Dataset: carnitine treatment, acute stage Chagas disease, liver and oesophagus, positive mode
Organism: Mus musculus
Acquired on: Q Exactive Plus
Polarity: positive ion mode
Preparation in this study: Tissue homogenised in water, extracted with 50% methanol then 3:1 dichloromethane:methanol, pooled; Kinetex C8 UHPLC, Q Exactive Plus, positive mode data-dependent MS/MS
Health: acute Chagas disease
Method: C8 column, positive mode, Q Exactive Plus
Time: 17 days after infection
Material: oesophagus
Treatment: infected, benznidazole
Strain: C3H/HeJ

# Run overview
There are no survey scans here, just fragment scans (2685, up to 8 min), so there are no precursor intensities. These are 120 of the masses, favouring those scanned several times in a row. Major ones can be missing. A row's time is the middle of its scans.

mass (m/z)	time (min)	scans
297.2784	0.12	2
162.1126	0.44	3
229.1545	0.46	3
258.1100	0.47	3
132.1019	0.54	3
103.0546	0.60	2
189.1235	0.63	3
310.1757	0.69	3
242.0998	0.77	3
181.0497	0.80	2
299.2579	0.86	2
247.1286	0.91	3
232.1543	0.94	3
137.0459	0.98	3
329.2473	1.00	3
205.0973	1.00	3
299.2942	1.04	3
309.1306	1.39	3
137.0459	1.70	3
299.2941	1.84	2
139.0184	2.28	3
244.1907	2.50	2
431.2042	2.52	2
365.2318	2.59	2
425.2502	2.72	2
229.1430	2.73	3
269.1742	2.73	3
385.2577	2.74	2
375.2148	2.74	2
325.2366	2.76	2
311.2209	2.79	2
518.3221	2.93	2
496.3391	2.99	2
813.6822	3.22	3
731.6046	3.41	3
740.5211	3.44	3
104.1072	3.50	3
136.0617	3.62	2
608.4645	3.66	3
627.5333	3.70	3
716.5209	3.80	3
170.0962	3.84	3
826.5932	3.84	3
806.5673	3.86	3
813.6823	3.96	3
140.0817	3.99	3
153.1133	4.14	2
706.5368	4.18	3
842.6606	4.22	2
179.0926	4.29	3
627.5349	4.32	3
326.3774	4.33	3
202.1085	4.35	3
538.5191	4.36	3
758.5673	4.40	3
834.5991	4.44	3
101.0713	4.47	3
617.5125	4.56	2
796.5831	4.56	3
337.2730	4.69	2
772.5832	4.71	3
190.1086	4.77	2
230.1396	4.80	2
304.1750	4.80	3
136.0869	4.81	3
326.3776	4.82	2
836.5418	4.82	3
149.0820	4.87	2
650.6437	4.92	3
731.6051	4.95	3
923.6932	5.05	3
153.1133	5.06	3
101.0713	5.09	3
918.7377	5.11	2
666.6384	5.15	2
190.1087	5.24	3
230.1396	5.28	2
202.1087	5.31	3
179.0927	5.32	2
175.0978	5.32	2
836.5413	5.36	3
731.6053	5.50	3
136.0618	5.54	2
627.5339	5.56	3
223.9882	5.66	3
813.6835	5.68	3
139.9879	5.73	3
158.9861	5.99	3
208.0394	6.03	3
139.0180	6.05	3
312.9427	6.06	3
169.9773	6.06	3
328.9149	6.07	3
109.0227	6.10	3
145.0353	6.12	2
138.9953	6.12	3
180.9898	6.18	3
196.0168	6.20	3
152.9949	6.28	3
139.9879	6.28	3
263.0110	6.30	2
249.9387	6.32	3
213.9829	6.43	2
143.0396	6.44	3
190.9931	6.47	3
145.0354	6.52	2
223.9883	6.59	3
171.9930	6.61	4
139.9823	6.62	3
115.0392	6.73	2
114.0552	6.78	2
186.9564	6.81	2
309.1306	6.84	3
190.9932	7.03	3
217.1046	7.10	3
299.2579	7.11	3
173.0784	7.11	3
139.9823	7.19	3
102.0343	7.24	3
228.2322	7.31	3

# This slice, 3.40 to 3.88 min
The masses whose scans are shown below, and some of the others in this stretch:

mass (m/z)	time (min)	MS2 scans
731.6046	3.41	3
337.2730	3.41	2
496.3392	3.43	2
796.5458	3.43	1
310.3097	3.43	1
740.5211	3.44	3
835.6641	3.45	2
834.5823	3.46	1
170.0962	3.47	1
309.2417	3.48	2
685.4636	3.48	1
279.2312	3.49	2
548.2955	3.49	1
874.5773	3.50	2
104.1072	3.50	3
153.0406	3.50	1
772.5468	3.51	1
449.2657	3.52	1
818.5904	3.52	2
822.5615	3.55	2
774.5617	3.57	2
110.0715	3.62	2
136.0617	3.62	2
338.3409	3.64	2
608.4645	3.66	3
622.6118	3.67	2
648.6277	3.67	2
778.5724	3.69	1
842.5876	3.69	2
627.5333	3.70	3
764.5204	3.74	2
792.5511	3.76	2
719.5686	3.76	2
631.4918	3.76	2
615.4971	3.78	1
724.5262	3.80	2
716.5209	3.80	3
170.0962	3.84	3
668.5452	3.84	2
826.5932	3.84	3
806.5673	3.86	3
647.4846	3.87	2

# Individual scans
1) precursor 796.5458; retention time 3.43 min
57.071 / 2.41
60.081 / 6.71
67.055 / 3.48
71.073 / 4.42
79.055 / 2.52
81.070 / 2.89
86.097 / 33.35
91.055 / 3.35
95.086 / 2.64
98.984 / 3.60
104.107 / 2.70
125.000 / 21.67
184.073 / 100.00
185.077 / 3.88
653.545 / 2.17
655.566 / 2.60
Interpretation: Composition C42H80NNaO9P+; not identified further. Class: Glycerophospholipids. Another ion of the same compound would help confirm this.

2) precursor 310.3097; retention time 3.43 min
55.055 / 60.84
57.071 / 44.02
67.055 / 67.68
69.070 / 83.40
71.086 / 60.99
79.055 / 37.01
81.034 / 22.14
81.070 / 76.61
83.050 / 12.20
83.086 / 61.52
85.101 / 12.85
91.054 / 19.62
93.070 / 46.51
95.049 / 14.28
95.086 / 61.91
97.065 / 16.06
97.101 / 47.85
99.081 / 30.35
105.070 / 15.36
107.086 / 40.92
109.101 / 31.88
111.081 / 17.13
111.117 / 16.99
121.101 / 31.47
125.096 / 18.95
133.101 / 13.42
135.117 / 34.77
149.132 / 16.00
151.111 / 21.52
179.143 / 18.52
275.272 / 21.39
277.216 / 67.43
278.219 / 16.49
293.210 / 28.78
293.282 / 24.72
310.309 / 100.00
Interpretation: Ion formula probably C20H40NO+.

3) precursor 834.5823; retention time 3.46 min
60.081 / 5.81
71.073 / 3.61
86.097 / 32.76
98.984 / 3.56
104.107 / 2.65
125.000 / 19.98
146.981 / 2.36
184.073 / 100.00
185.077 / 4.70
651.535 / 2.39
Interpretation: Fragments: 184.073 C5H15NO4P+, 125.000 C2H6O4P+, 86.097 C5H12N+, 60.081 C3H10N+. A weak lead: PC 36:2;O3, C44H84NO11P, [M+H]+.

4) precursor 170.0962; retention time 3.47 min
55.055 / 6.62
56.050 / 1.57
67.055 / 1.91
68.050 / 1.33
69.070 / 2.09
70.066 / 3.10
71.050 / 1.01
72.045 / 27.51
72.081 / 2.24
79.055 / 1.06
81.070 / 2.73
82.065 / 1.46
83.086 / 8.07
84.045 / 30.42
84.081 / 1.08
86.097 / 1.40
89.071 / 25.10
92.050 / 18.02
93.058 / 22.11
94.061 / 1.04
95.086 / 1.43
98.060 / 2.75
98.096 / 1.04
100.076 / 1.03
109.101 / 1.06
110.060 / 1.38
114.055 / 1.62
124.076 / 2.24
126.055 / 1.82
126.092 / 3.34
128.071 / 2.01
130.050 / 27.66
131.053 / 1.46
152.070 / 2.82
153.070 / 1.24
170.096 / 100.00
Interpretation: Composition C12H12N+; not identified further.

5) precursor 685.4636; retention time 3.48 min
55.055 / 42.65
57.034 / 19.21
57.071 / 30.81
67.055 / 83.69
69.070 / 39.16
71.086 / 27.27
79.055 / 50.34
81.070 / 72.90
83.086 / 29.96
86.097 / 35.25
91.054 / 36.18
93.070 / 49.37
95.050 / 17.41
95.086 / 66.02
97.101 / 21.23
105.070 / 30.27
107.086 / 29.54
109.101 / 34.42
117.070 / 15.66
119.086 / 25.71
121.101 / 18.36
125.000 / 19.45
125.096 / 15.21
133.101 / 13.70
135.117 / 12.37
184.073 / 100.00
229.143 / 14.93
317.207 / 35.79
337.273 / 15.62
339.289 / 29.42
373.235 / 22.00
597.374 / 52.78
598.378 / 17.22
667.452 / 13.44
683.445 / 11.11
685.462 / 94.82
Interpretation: Small ions: 95.086 C7H11+, 93.070 C7H9+, 81.070 C6H9+, 79.055 C6H7+, 67.055 C5H7+.

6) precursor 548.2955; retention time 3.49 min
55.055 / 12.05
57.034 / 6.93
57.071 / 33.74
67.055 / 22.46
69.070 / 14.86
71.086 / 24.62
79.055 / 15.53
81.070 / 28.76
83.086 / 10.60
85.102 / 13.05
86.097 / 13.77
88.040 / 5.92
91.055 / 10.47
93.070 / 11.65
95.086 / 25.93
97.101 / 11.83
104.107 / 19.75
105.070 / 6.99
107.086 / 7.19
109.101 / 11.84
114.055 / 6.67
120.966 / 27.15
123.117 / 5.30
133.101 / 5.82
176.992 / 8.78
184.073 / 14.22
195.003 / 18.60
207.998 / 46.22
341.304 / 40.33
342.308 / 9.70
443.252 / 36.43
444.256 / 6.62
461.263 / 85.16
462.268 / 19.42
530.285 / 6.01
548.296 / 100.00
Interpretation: Composition C24H48NNaO9P+; not identified further. Class: Glycerophospholipids.

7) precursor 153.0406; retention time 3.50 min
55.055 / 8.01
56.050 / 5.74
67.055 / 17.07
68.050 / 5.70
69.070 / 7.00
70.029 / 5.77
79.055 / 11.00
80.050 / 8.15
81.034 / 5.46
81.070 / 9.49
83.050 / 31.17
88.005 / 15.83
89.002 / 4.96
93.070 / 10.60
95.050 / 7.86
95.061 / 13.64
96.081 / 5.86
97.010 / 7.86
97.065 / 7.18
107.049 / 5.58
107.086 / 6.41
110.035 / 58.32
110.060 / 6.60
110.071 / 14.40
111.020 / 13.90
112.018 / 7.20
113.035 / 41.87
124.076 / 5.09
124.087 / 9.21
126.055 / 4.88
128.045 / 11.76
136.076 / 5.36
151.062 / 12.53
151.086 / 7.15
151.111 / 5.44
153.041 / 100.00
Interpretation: Fragments: 113.035 C4H5N2O2+, 110.035 C4H4N3O+. Ion formula probably C5H5N4O2+.

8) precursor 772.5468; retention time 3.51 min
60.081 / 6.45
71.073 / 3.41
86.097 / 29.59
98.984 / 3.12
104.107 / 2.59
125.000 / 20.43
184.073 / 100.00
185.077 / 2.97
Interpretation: Assigned product ions: 184.073 C5H15NO4P+, 86.097 C5H12N+. Likely the lipid PC 34:3;O (C42H78NO9P, [M+H]+).

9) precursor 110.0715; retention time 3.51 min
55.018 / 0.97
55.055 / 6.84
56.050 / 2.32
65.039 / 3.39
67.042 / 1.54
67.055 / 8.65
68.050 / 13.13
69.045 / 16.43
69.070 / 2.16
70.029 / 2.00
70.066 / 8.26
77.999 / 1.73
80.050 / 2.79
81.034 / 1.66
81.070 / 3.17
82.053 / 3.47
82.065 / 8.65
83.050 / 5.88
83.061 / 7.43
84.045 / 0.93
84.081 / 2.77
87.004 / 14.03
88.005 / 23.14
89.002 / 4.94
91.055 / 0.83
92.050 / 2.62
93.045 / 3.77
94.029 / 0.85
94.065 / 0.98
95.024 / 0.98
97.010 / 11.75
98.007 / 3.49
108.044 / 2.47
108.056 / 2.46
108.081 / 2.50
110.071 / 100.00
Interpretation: Assigned product ions: 83.061 C4H7N2+, 70.066 C4H8N+, 69.045 C3H5N2+, 68.050 C4H6N+. Composition C5H8N3+; not identified further.

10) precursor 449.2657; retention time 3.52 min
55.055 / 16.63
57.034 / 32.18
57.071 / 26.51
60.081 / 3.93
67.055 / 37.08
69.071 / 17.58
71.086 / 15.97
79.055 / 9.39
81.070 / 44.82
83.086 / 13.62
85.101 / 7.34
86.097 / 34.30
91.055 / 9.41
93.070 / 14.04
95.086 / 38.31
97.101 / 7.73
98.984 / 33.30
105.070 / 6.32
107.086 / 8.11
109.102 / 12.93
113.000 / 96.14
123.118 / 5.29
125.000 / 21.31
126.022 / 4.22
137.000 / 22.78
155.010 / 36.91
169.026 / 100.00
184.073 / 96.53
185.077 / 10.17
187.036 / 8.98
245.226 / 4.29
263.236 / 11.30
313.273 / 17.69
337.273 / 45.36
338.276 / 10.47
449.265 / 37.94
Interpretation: Small ions: 95.086 C7H11+, 86.097 C5H12N+, 81.070 C6H9+, 67.055 C5H7+, 57.034 C3H5O+.

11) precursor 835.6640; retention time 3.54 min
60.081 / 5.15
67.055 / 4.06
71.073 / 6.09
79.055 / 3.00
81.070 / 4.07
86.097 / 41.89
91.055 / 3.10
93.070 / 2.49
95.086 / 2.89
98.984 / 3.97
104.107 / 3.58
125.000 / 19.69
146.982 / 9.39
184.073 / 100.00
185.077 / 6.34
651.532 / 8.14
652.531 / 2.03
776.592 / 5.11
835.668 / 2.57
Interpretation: Composition C47H93N2NaO6P+; not identified further. Class: Sphingolipids.

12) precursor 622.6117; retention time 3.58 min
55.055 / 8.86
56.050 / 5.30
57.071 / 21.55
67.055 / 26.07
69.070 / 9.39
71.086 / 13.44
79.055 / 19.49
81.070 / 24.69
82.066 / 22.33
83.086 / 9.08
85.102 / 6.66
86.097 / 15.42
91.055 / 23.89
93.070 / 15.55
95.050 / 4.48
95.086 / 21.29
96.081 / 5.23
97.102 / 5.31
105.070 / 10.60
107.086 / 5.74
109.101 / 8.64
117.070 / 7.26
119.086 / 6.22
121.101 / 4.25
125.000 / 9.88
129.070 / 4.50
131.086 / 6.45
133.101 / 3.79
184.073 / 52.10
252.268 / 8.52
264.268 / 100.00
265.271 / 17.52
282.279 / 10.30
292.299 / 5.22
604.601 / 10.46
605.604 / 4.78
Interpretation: Fragment formulas: 264.268 C18H34N+, 67.055 C5H7+. Fragments are those of a ceramide. Mass fits Cer 18:1;O2/22:0, C40H79NO3, as [M+H]+.

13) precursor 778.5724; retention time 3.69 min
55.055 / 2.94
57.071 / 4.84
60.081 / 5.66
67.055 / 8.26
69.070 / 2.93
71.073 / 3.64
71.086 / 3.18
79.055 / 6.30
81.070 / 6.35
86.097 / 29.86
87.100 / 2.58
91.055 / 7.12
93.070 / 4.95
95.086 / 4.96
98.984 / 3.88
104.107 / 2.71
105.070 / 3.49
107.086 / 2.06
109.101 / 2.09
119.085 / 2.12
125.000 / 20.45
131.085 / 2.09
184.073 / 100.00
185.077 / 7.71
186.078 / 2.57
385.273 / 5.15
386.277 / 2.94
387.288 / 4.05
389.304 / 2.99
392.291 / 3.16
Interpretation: Assigned product ions: 184.073 C5H15NO4P+, 125.000 C2H6O4P+, 91.055 C7H7+, 86.097 C5H12N+, 81.070 C6H9+, 67.055 C5H7+. Ion formula probably C45H81NO7P+. Class: Glycerophospholipids.

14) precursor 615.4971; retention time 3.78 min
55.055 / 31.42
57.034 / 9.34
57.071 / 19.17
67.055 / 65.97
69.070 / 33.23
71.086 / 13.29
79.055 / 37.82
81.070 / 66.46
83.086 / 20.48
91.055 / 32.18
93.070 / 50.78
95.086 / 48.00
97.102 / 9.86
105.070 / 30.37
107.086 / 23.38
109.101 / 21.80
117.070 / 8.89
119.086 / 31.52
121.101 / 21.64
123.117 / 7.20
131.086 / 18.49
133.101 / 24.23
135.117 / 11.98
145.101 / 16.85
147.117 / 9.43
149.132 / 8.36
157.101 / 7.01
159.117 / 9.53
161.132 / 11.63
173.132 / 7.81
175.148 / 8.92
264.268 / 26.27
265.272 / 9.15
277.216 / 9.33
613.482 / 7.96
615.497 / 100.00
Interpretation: Composition C39H67O5+; not identified further. Class: Glycerolipids.

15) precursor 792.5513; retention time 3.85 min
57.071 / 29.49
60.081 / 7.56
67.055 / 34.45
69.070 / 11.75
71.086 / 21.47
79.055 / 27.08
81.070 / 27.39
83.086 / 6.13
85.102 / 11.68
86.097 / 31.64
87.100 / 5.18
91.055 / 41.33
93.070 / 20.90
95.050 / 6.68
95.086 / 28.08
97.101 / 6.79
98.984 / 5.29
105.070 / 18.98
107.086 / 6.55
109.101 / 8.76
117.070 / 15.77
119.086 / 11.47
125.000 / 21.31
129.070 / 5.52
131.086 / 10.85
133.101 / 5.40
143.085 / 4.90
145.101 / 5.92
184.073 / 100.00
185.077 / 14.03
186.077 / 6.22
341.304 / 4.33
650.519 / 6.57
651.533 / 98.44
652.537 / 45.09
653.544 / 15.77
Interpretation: Composition C45H79NO8P+; not identified further. Class: Glycerophospholipids.

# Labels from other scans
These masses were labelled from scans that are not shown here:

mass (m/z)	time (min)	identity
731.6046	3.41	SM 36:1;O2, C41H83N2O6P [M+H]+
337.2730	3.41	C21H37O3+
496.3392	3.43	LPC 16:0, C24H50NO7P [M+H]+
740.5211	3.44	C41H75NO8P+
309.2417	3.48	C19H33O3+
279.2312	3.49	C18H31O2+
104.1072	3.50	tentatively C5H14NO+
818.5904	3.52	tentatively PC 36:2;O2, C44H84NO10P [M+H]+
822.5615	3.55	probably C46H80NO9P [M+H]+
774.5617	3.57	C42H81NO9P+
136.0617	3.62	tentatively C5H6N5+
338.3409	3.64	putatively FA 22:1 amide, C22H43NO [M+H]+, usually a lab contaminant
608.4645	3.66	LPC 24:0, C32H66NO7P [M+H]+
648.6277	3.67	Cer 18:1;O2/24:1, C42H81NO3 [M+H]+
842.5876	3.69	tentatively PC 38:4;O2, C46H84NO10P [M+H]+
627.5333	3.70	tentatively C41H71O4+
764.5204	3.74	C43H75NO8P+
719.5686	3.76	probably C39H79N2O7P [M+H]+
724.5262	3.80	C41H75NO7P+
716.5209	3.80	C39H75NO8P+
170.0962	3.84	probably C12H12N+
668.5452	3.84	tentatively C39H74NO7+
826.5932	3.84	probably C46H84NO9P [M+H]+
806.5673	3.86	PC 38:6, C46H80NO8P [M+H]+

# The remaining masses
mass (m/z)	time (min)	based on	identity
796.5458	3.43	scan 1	probably C42H80NNaO9P+
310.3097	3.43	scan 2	tentatively C20H40NO+
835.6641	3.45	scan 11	C47H93N2NaO6P+
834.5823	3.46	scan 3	tentatively PC 36:2;O3, C44H84NO11P [M+H]+
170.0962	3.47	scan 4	probably C12H12N+
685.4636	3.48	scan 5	unlabelled
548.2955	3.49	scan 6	C24H48NNaO9P+
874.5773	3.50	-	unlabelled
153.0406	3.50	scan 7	tentatively C5H5N4O2+
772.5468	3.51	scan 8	likely PC 34:3;O, C42H78NO9P [M+H]+
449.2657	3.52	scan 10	unlabelled
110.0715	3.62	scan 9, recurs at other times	probably C5H8N3+ (perhaps background, or a peak's tail)
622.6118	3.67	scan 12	Cer 18:1;O2/22:0, C40H79NO3 [M+H]+
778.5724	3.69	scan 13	tentatively C45H81NO7P+
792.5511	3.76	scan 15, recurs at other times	C45H79NO8P+ (perhaps background, or a peak's tail)
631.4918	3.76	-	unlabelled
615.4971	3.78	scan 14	C39H67O5+
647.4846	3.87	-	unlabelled